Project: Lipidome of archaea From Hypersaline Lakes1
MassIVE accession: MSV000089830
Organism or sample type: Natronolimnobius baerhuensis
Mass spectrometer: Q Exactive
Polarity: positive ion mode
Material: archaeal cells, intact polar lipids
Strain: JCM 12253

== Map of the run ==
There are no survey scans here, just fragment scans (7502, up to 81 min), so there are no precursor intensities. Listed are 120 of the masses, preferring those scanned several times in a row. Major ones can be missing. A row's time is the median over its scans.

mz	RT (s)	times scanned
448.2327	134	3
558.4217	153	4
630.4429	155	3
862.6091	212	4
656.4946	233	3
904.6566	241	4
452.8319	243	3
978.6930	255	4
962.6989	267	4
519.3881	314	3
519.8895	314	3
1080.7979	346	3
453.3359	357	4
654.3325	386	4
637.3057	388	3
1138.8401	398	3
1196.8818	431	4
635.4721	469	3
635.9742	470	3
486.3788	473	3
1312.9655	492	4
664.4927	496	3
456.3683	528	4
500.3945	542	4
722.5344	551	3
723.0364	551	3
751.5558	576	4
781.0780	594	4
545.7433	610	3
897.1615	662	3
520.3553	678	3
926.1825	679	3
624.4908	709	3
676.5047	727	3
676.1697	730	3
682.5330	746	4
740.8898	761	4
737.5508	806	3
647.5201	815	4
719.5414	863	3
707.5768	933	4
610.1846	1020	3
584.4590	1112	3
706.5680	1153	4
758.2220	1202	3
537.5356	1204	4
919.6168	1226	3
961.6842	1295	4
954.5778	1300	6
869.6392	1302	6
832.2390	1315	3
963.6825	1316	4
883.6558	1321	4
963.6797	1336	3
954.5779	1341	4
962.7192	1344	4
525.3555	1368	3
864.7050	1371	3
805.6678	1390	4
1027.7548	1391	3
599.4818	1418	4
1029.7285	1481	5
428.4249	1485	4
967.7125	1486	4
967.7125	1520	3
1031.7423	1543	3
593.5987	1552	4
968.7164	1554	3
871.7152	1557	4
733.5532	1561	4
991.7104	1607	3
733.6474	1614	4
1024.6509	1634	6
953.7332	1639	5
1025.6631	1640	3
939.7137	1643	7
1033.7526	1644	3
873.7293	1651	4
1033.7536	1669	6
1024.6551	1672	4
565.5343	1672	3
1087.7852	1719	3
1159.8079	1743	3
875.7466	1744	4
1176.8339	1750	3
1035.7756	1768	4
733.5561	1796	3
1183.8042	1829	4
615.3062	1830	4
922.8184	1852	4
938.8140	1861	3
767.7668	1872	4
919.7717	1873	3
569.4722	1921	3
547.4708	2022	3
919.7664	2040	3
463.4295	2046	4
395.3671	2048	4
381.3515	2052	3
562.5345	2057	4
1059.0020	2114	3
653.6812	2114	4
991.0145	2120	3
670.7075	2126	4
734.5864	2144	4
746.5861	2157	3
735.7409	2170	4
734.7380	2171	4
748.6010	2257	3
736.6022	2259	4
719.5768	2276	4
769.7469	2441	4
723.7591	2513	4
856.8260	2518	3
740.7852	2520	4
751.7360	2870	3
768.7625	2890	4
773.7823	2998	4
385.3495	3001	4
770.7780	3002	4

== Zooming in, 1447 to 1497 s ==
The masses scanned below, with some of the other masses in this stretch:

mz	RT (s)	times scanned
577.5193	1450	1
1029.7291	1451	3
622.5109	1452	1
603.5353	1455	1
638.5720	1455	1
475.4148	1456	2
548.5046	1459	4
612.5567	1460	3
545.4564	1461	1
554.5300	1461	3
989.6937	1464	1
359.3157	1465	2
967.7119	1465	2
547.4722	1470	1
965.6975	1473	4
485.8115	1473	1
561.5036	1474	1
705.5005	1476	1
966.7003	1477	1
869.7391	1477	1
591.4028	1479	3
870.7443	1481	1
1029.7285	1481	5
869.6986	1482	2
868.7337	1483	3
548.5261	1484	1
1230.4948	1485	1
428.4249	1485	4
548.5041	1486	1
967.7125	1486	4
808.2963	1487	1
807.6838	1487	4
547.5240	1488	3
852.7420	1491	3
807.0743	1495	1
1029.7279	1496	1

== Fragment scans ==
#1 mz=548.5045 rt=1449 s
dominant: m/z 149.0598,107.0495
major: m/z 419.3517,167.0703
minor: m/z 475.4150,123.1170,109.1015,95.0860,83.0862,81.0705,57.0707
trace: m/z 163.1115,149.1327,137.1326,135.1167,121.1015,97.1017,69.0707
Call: Tentatively Irganox 1076, CCCCCCCCCCCCCCCCCCOC(=O)CCc1cc(C(C)(C)C)c(O)c(C(C)(C)C)c1 or a related isomer (C35H62O3, [M+NH4]+). Class: Fatty Acyls.
Fragment ions: 475.4150 = C31H55O3+ (loss of C4H11N) | 167.0703 = C9H11O3+ | 163.1115 = C11H15O+ | 149.1327 = C11H17+ | 149.0598 = C9H9O2+ | 137.1326 = C10H17+ | 135.1167 = C10H15+ | 123.1170 = C9H15+ | 121.1015 = C9H13+ | 109.1015 = C8H13+ | 107.0495 = C7H7O+ | 97.1017 = C7H13+ | 95.0860 = C7H11+ | 83.0862 = C6H11+ | 81.0705 = C6H9+ | 69.0707 = C5H9+ | 57.0707 = C4H9+

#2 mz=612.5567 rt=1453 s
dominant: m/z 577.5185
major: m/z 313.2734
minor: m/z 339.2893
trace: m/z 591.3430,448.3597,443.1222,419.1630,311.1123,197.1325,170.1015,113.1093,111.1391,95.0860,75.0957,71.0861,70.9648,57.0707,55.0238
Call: Fragments are those of a diacylglycerol. Mass fits DG 16:0_18:1, C37H70O5, as [M+NH4]+. Chain lengths come from the fragments; sn-positions and double-bond positions are open.
Fragment ions: 197.1325 = C15H17+ | 95.0860 = C7H11+ | 71.0861 = C5H11+ | 57.0707 = C4H9+

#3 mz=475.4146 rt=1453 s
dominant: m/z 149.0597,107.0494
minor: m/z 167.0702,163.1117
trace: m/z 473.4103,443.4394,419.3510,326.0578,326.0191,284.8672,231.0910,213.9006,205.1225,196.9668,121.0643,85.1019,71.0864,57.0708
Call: Likely octadecyl 3-(3-tert-butyl-4-hydroxyphenyl)propanoate, CCCCCCCCCCCCCCCCCCOC(=O)CCc1ccc(O)c(C(C)(C)C)c1 or a close isomer (C31H54O3, [M+H]+).
Fragment ions: 167.0702 = C9H11O3+ | 163.1117 = C11H15O+ | 149.0597 = C9H9O2+ | 107.0494 = C7H7O+ | 85.1019 = C6H13+ | 71.0864 = C5H11+ | 57.0708 = C4H9+

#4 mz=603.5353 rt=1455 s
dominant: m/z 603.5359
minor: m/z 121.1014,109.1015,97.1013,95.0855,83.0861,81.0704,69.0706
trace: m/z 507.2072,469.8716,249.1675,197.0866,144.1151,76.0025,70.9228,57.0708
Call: The ion is C39H71O4+. Class: Glycerolipids.
Fragment ions: 603.5359 = C39H71O4+ precursor | 121.1014 = C9H13+ | 109.1015 = C8H13+ | 97.1013 = C7H13+ | 95.0855 = C7H11+ | 83.0861 = C6H11+ | 81.0704 = C6H9+ | 69.0706 = C5H9+ | 57.0708 = C4H9+

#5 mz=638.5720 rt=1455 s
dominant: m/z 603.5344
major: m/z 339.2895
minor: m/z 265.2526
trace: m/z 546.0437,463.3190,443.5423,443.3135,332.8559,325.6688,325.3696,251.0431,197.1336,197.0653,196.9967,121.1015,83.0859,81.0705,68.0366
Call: Lipid: DG 18:1_18:1 (C39H72O5, [M+NH4]+). Chain lengths come from the fragments; sn-positions and double-bond positions are open.
Fragment ions: 197.1336 = C15H17+ | 121.1015 = C9H13+ | 83.0859 = C6H11+ | 81.0705 = C6H9+

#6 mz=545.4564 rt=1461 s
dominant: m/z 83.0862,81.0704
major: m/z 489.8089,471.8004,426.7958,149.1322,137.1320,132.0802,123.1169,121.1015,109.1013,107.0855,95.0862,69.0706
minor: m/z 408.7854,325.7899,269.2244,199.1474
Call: Tentative composition C35H61O4+.
Fragment ions: 149.1322 = C11H17+ | 123.1169 = C9H15+ | 121.1015 = C9H13+ | 109.1013 = C8H13+ | 107.0855 = C8H11+ | 95.0862 = C7H11+ | 83.0862 = C6H11+ | 81.0704 = C6H9+ | 69.0706 = C5H9+

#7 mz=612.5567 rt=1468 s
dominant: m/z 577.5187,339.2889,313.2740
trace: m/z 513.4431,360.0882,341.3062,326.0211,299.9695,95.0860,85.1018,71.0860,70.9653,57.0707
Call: Level 3: DG 16:0_18:1 | C37H70O5 | [M+NH4]+.
Fragment ions: 341.3062 = C21H41O3+ | 313.2740 = C19H37O3+ | 95.0860 = C7H11+ | 85.1018 = C6H13+ | 71.0860 = C5H11+ | 57.0707 = C4H9+

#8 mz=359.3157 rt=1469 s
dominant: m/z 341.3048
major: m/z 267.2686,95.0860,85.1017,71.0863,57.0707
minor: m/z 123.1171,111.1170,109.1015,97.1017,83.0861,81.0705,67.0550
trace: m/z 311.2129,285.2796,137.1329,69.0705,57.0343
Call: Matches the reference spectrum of MG 18:0: C21H42O4, ion [M+H]+.
Fragment ions: 285.2796 = C18H37O2+ (loss of C3H6O2) | 267.2686 = C18H35O+ (loss of C3H8O3) | 137.1329 = C10H17+ | 123.1171 = C9H15+ | 111.1170 = C8H15+ | 109.1015 = C8H13+ | 97.1017 = C7H13+ | 95.0860 = C7H11+ | 85.1017 = C6H13+ | 83.0861 = C6H11+ | 81.0705 = C6H9+ | 71.0863 = C5H11+ | 69.0705 = C5H9+ | 67.0550 = C5H7+ | 57.0707 = C4H9+ | 57.0343 = C3H5O+

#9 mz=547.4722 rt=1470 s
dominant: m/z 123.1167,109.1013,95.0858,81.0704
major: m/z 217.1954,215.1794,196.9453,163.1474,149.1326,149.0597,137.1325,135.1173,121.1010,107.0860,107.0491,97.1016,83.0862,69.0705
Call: The ion is C35H63O4+.
Fragment ions: 217.1954 = C16H25+ | 215.1794 = C16H23+ | 149.1326 = C11H17+ | 149.0597 = C9H9O2+ | 137.1325 = C10H17+ | 135.1173 = C10H15+ | 123.1167 = C9H15+ | 121.1010 = C9H13+ | 109.1013 = C8H13+ | 107.0860 = C8H11+ | 107.0491 = C7H7O+ | 97.1016 = C7H13+ | 95.0858 = C7H11+ | 83.0862 = C6H11+ | 81.0704 = C6H9+ | 69.0705 = C5H9+

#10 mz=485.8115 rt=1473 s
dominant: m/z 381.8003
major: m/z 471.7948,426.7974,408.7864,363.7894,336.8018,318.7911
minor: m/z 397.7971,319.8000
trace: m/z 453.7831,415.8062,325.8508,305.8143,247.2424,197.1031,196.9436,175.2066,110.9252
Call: Likely inorganic or metal-containing ion.

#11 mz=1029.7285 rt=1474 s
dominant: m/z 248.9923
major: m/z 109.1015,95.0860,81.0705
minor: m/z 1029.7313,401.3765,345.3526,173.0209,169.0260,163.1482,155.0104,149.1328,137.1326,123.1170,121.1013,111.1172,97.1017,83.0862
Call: Small ions: 163.1482 C12H19+, 149.1328 C11H17+, 137.1326 C10H17+, 123.1170 C9H15+, 121.1013 C9H13+, 111.1172 C8H15+, 109.1015 C8H13+, 97.1017 C7H13+, 95.0860 C7H11+, 83.0862 C6H11+, 81.0705 C6H9+. No confident formula. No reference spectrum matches.

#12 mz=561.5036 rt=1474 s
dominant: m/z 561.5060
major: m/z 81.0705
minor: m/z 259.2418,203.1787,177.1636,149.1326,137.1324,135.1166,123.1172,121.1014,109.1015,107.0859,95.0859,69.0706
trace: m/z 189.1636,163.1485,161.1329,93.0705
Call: Tentative composition C40H65O+.
Fragment ions: 561.5060 = C40H65O+ precursor | 177.1636 = C13H21+ | 163.1485 = C12H19+ | 161.1329 = C12H17+ | 149.1326 = C11H17+ | 137.1324 = C10H17+ | 135.1166 = C10H15+ | 123.1172 = C9H15+ | 121.1014 = C9H13+ | 109.1015 = C8H13+ | 107.0859 = C8H11+ | 95.0859 = C7H11+ | 93.0705 = C7H9+ | 81.0705 = C6H9+ | 69.0706 = C5H9+
Candidates, with the chance of each: CC(C)=CCCC(C)=CCCC(C)=CCCC(C)=CC=CC=C(C)CCC=C(C)CCC1=C(C)CCC(O)C1(C)C as [M+H]+ 7% | CC(=CCO)CCC=C(C)CCC=C(C)CCC=C(C)CCC=C(C)CCC=C(C)CCC=C(C)CCC1OC1(C)C as [M+H-H2O]+ 4% | other 89%

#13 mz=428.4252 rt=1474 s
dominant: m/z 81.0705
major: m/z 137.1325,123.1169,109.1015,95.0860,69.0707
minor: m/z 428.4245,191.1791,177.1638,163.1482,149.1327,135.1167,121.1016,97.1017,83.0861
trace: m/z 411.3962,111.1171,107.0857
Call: The ion is C30H54N+.
Fragment ions: 428.4245 = C30H54N+ precursor | 177.1638 = C13H21+ | 163.1482 = C12H19+ | 149.1327 = C11H17+ | 137.1325 = C10H17+ | 135.1167 = C10H15+ | 123.1169 = C9H15+ | 121.1016 = C9H13+ | 111.1171 = C8H15+ | 109.1015 = C8H13+ | 107.0857 = C8H11+ | 97.1017 = C7H13+ | 95.0860 = C7H11+ | 83.0861 = C6H11+ | 81.0705 = C6H9+ | 69.0707 = C5H9+

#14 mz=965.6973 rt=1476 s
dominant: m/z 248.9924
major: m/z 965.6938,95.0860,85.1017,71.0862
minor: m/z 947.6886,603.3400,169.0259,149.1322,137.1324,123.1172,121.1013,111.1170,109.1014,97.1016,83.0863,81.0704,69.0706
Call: Neutral losses: H2O to 947.6886. Small ions: 123.1172 C9H15+, 121.1013 C9H13+, 111.1170 C8H15+, 109.1014 C8H13+, 97.1016 C7H13+, 95.0860 C7H11+, 85.1017 C6H13+, 83.0863 C6H11+, 81.0704 C6H9+, 71.0862 C5H11+, 69.0706 C5H9+. No confident formula. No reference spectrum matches.

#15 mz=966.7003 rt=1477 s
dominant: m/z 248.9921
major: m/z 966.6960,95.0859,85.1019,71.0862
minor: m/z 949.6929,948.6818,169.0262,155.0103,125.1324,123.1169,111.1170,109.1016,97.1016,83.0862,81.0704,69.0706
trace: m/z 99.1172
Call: Small ions: 123.1169 C9H15+, 111.1170 C8H15+, 109.1016 C8H13+, 99.1172 C7H15+, 97.1016 C7H13+, 95.0859 C7H11+, 85.1019 C6H13+, 83.0862 C6H11+, 81.0704 C6H9+, 71.0862 C5H11+, 69.0706 C5H9+. No confident formula. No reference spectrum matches.

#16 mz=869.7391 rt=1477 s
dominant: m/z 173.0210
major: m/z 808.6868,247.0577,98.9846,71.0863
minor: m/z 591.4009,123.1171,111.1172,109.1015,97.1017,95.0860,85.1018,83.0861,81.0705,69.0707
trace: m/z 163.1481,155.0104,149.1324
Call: Small ions: 123.1171 C9H15+, 111.1172 C8H15+, 109.1015 C8H13+, 97.1017 C7H13+, 95.0860 C7H11+, 85.1018 C6H13+, 83.0861 C6H11+, 81.0705 C6H9+, 71.0863 C5H11+, 69.0707 C5H9+. No confident formula. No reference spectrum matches.

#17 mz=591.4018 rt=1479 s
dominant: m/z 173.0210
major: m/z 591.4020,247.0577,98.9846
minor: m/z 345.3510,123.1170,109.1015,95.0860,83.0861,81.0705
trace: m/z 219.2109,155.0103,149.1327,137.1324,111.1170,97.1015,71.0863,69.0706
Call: Tentative composition C31H60O8P+.
Fragment ions: 591.4020 = C31H60O8P+ precursor | 219.2109 = C16H27+ | 173.0210 = C3H10O6P+ | 155.0103 = C3H8O5P+ | 149.1327 = C11H17+ | 137.1324 = C10H17+ | 123.1170 = C9H15+ | 111.1170 = C8H15+ | 109.1015 = C8H13+ | 98.9846 = H4O4P+ | 97.1015 = C7H13+ | 95.0860 = C7H11+ | 83.0861 = C6H11+ | 81.0705 = C6H9+ | 71.0863 = C5H11+ | 69.0706 = C5H9+

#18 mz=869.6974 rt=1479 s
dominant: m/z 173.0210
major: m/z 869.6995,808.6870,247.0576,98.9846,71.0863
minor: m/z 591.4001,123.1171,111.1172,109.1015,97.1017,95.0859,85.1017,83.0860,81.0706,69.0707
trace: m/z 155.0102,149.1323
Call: Small ions: 123.1171 C9H15+, 111.1172 C8H15+, 109.1015 C8H13+, 97.1017 C7H13+, 95.0859 C7H11+, 85.1017 C6H13+, 83.0860 C6H11+, 81.0706 C6H9+, 71.0863 C5H11+, 69.0707 C5H9+. No confident formula. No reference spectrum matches.

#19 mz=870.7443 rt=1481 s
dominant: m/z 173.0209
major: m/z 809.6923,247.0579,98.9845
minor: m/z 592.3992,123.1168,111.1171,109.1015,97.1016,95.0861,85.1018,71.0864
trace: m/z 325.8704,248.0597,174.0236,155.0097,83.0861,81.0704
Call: Small ions: 123.1168 C9H15+, 111.1171 C8H15+, 109.1015 C8H13+, 97.1016 C7H13+, 95.0861 C7H11+, 85.1018 C6H13+, 83.0861 C6H11+, 81.0704 C6H9+, 71.0864 C5H11+. No confident formula. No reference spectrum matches.

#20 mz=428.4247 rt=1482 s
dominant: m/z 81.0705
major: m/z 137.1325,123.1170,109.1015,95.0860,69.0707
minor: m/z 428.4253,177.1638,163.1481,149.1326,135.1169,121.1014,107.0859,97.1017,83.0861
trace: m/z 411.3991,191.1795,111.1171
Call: The ion is C30H54N+.
Fragment ions: 428.4253 = C30H54N+ precursor | 411.3991 = C30H51+ (loss of NH3) | 191.1795 = C14H23+ | 177.1638 = C13H21+ | 163.1481 = C12H19+ | 149.1326 = C11H17+ | 137.1325 = C10H17+ | 135.1169 = C10H15+ | 123.1170 = C9H15+ | 121.1014 = C9H13+ | 111.1171 = C8H15+ | 109.1015 = C8H13+ | 107.0859 = C8H11+ | 97.1017 = C7H13+ | 95.0860 = C7H11+ | 83.0861 = C6H11+ | 81.0705 = C6H9+ | 69.0707 = C5H9+

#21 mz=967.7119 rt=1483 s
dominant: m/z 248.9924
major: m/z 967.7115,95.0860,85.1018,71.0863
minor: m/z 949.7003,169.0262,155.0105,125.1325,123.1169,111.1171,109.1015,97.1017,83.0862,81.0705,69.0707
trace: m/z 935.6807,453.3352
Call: Small ions: 125.1325 C9H17+, 123.1169 C9H15+, 111.1171 C8H15+, 109.1015 C8H13+, 97.1017 C7H13+, 95.0860 C7H11+, 85.1018 C6H13+, 83.0862 C6H11+, 81.0705 C6H9+, 71.0863 C5H11+, 69.0707 C5H9+. No confident formula. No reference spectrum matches.

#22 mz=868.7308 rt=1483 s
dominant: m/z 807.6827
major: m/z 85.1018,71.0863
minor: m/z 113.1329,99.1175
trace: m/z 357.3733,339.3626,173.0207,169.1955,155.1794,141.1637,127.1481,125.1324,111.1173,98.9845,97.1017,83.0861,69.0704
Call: Small ions: 125.1324 C9H17+, 113.1329 C8H17+, 111.1173 C8H15+, 99.1175 C7H15+, 97.1017 C7H13+, 85.1018 C6H13+, 83.0861 C6H11+, 71.0863 C5H11+. No confident formula. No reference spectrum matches.

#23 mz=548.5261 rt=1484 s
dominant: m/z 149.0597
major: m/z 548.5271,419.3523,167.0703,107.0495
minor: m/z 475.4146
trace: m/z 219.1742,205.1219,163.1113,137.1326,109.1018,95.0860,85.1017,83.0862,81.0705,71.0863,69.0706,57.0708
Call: Small ions: 107.0495 C7H7O+, 81.0705 C6H9+, 71.0863 C5H11+. No confident formula. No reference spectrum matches.

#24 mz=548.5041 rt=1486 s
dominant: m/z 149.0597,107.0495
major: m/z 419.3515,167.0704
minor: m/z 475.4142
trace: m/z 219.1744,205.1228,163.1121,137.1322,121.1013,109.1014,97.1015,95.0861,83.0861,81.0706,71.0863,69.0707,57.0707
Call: Likely Irganox 1076, CCCCCCCCCCCCCCCCCCOC(=O)CCc1cc(C(C)(C)C)c(O)c(C(C)(C)C)c1 or a close isomer (C35H62O3, [M+NH4]+). Class: Fatty Acyls.
Fragment ions: 219.1744 = C15H23O+ | 167.0704 = C9H11O3+ | 163.1121 = C11H15O+ | 149.0597 = C9H9O2+ | 121.1013 = C9H13+ | 109.1014 = C8H13+ | 107.0495 = C7H7O+ | 97.1015 = C7H13+ | 95.0861 = C7H11+ | 83.0861 = C6H11+ | 81.0706 = C6H9+ | 71.0863 = C5H11+ | 57.0707 = C4H9+

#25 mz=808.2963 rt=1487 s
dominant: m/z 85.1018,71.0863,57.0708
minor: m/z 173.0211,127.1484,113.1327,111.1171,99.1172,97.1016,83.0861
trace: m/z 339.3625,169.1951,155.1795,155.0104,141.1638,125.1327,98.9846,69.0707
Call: Small ions: 127.1484 C9H19+, 125.1327 C9H17+, 113.1327 C8H17+, 111.1171 C8H15+, 99.1172 C7H15+, 97.1016 C7H13+, 85.1018 C6H13+, 83.0861 C6H11+, 71.0863 C5H11+, 69.0707 C5H9+. No confident formula. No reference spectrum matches.

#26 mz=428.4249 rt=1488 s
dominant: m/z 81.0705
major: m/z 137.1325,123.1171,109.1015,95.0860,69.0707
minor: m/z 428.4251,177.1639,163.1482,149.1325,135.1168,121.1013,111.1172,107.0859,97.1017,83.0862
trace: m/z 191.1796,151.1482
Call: The ion is C30H54N+.
Fragment ions: 428.4251 = C30H54N+ precursor | 191.1796 = C14H23+ | 177.1639 = C13H21+ | 163.1482 = C12H19+ | 151.1482 = C11H19+ | 149.1325 = C11H17+ | 137.1325 = C10H17+ | 135.1168 = C10H15+ | 123.1171 = C9H15+ | 121.1013 = C9H13+ | 111.1172 = C8H15+ | 109.1015 = C8H13+ | 107.0859 = C8H11+ | 97.1017 = C7H13+ | 95.0860 = C7H11+ | 83.0862 = C6H11+ | 81.0705 = C6H9+ | 69.0707 = C5H9+

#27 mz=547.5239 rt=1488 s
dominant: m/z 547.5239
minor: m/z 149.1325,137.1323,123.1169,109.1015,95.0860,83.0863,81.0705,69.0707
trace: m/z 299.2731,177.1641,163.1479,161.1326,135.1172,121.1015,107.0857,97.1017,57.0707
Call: Tentative formulas, best first: C40H67+ 0.79. Under C40H67+: peaks explained: 177.1641 C13H21+, 163.1479 C12H19+, 161.1326 C12H17+, 149.1325 C11H17+, 137.1323 C10H17+, 135.1172 C10H15+, 123.1169 C9H15+, 121.1015 C9H13+, 109.1015 C8H13+, 107.0857 C8H11+, 97.1017 C7H13+, 95.0860 C7H11+, 83.0863 C6H11+, 81.0705 C6H9+, 69.0707 C5H9+, 57.0707 C4H9+. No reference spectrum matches.

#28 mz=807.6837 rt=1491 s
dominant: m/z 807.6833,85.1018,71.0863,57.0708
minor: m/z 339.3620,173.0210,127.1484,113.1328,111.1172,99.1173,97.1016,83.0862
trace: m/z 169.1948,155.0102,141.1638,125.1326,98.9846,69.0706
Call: Tentatively 3-[glycerolylphosphonyl]-[1,2-di-phytanyl]glycerol, CC(C)CCCC(C)CCCC(C)CCCC(C)CCOCC(COP(=O)(O)OCC(O)CO)OCCC(C)CCCC(C)CCCC(C)CCCC(C)C or a related isomer (C46H95O8P, [M+H]+).
Fragment ions: 807.6833 = C46H96O8P+ precursor | 173.0210 = C3H10O6P+ | 155.0102 = C3H8O5P+ | 141.1638 = C10H21+ | 127.1484 = C9H19+ | 125.1326 = C9H17+ | 113.1328 = C8H17+ | 111.1172 = C8H15+ | 99.1173 = C7H15+ | 98.9846 = H4O4P+ | 97.1016 = C7H13+ | 85.1018 = C6H13+ | 83.0862 = C6H11+ | 71.0863 = C5H11+ | 69.0706 = C5H9+ | 57.0708 = C4H9+
Candidates for C46H95O8P [M+H]+, with the chance of each: 3-[glycerolylphosphonyl]-[1,2-di-phytanyl]glycerol, CC(C)CCCC(C)CCCC(C)CCCC(C)CCOCC(COP(=O)(O)OCC(O)CO)OCCC(C)CCCC(C)CCCC(C)CCCC(C)C 42% | other 58%

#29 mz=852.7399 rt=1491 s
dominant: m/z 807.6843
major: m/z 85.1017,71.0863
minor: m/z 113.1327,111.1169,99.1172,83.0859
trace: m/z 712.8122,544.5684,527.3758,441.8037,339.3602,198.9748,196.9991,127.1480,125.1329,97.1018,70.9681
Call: Neutral losses: C2H7N to 807.6843. Small ions: 125.1329 C9H17+, 113.1327 C8H17+, 111.1169 C8H15+, 99.1172 C7H15+, 97.1018 C7H13+, 85.1017 C6H13+, 83.0859 C6H11+, 71.0863 C5H11+. No confident formula. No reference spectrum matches.

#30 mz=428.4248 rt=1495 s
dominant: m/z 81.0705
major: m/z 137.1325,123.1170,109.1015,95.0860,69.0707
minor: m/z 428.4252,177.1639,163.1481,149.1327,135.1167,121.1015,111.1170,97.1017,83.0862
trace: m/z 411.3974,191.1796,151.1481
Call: The ion is C30H54N+.
Fragment ions: 428.4252 = C30H54N+ precursor | 191.1796 = C14H23+ | 177.1639 = C13H21+ | 163.1481 = C12H19+ | 151.1481 = C11H19+ | 149.1327 = C11H17+ | 137.1325 = C10H17+ | 135.1167 = C10H15+ | 123.1170 = C9H15+ | 121.1015 = C9H13+ | 111.1170 = C8H15+ | 109.1015 = C8H13+ | 97.1017 = C7H13+ | 95.0860 = C7H11+ | 83.0862 = C6H11+ | 81.0705 = C6H9+ | 69.0707 = C5H9+

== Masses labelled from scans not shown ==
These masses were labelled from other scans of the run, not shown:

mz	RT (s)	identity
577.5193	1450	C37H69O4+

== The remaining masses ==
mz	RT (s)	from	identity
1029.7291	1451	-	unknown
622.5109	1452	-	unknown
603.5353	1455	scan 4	C39H71O4+
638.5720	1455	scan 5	DG 18:1_18:1, C39H72O5 [M+NH4]+
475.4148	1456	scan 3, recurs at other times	likely octadecyl 3-(3-tert-butyl-4-hydroxyphenyl)propanoate or an isomer, C31H54O3 [M+H]+, usually a lab contaminant (perhaps background, or a peak's tail)
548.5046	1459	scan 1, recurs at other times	tentatively Irganox 1076 or an isomer, C35H62O3 [M+NH4]+, usually a lab contaminant (perhaps background, or a peak's tail)
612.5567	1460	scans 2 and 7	DG 16:0_18:1, C37H70O5 [M+NH4]+
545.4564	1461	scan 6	tentatively C35H61O4+
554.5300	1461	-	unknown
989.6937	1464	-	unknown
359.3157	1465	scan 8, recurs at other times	putatively MG 18:0, C21H42O4 [M+H]+ (perhaps background, or a peak's tail)
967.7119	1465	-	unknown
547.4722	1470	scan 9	C35H63O4+
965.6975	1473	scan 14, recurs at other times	unknown (perhaps background, or a peak's tail)
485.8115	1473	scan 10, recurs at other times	probably an inorganic or metal-containing ion (perhaps background, or a peak's tail)
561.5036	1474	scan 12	tentatively C40H65O+
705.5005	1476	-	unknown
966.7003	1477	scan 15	unknown
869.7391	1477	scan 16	unknown
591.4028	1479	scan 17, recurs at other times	tentatively C31H60O8P+ (perhaps background, or a peak's tail)
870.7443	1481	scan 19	unknown
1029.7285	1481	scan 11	unknown
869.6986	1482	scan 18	unknown
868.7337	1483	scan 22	unknown
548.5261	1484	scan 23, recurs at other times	unknown (perhaps background, or a peak's tail)
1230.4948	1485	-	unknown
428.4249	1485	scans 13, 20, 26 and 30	C30H54N+
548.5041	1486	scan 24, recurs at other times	likely Irganox 1076 or an isomer, C35H62O3 [M+NH4]+, usually a lab contaminant (perhaps background, or a peak's tail)
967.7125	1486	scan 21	unknown
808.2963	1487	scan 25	unknown
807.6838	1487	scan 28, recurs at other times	tentatively 3-[glycerolylphosphonyl]-[1,2-di-phytanyl]glycerol or an isomer, C46H95O8P [M+H]+ (perhaps background, or a peak's tail)
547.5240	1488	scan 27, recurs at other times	unknown (perhaps background, or a peak's tail)
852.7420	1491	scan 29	unknown
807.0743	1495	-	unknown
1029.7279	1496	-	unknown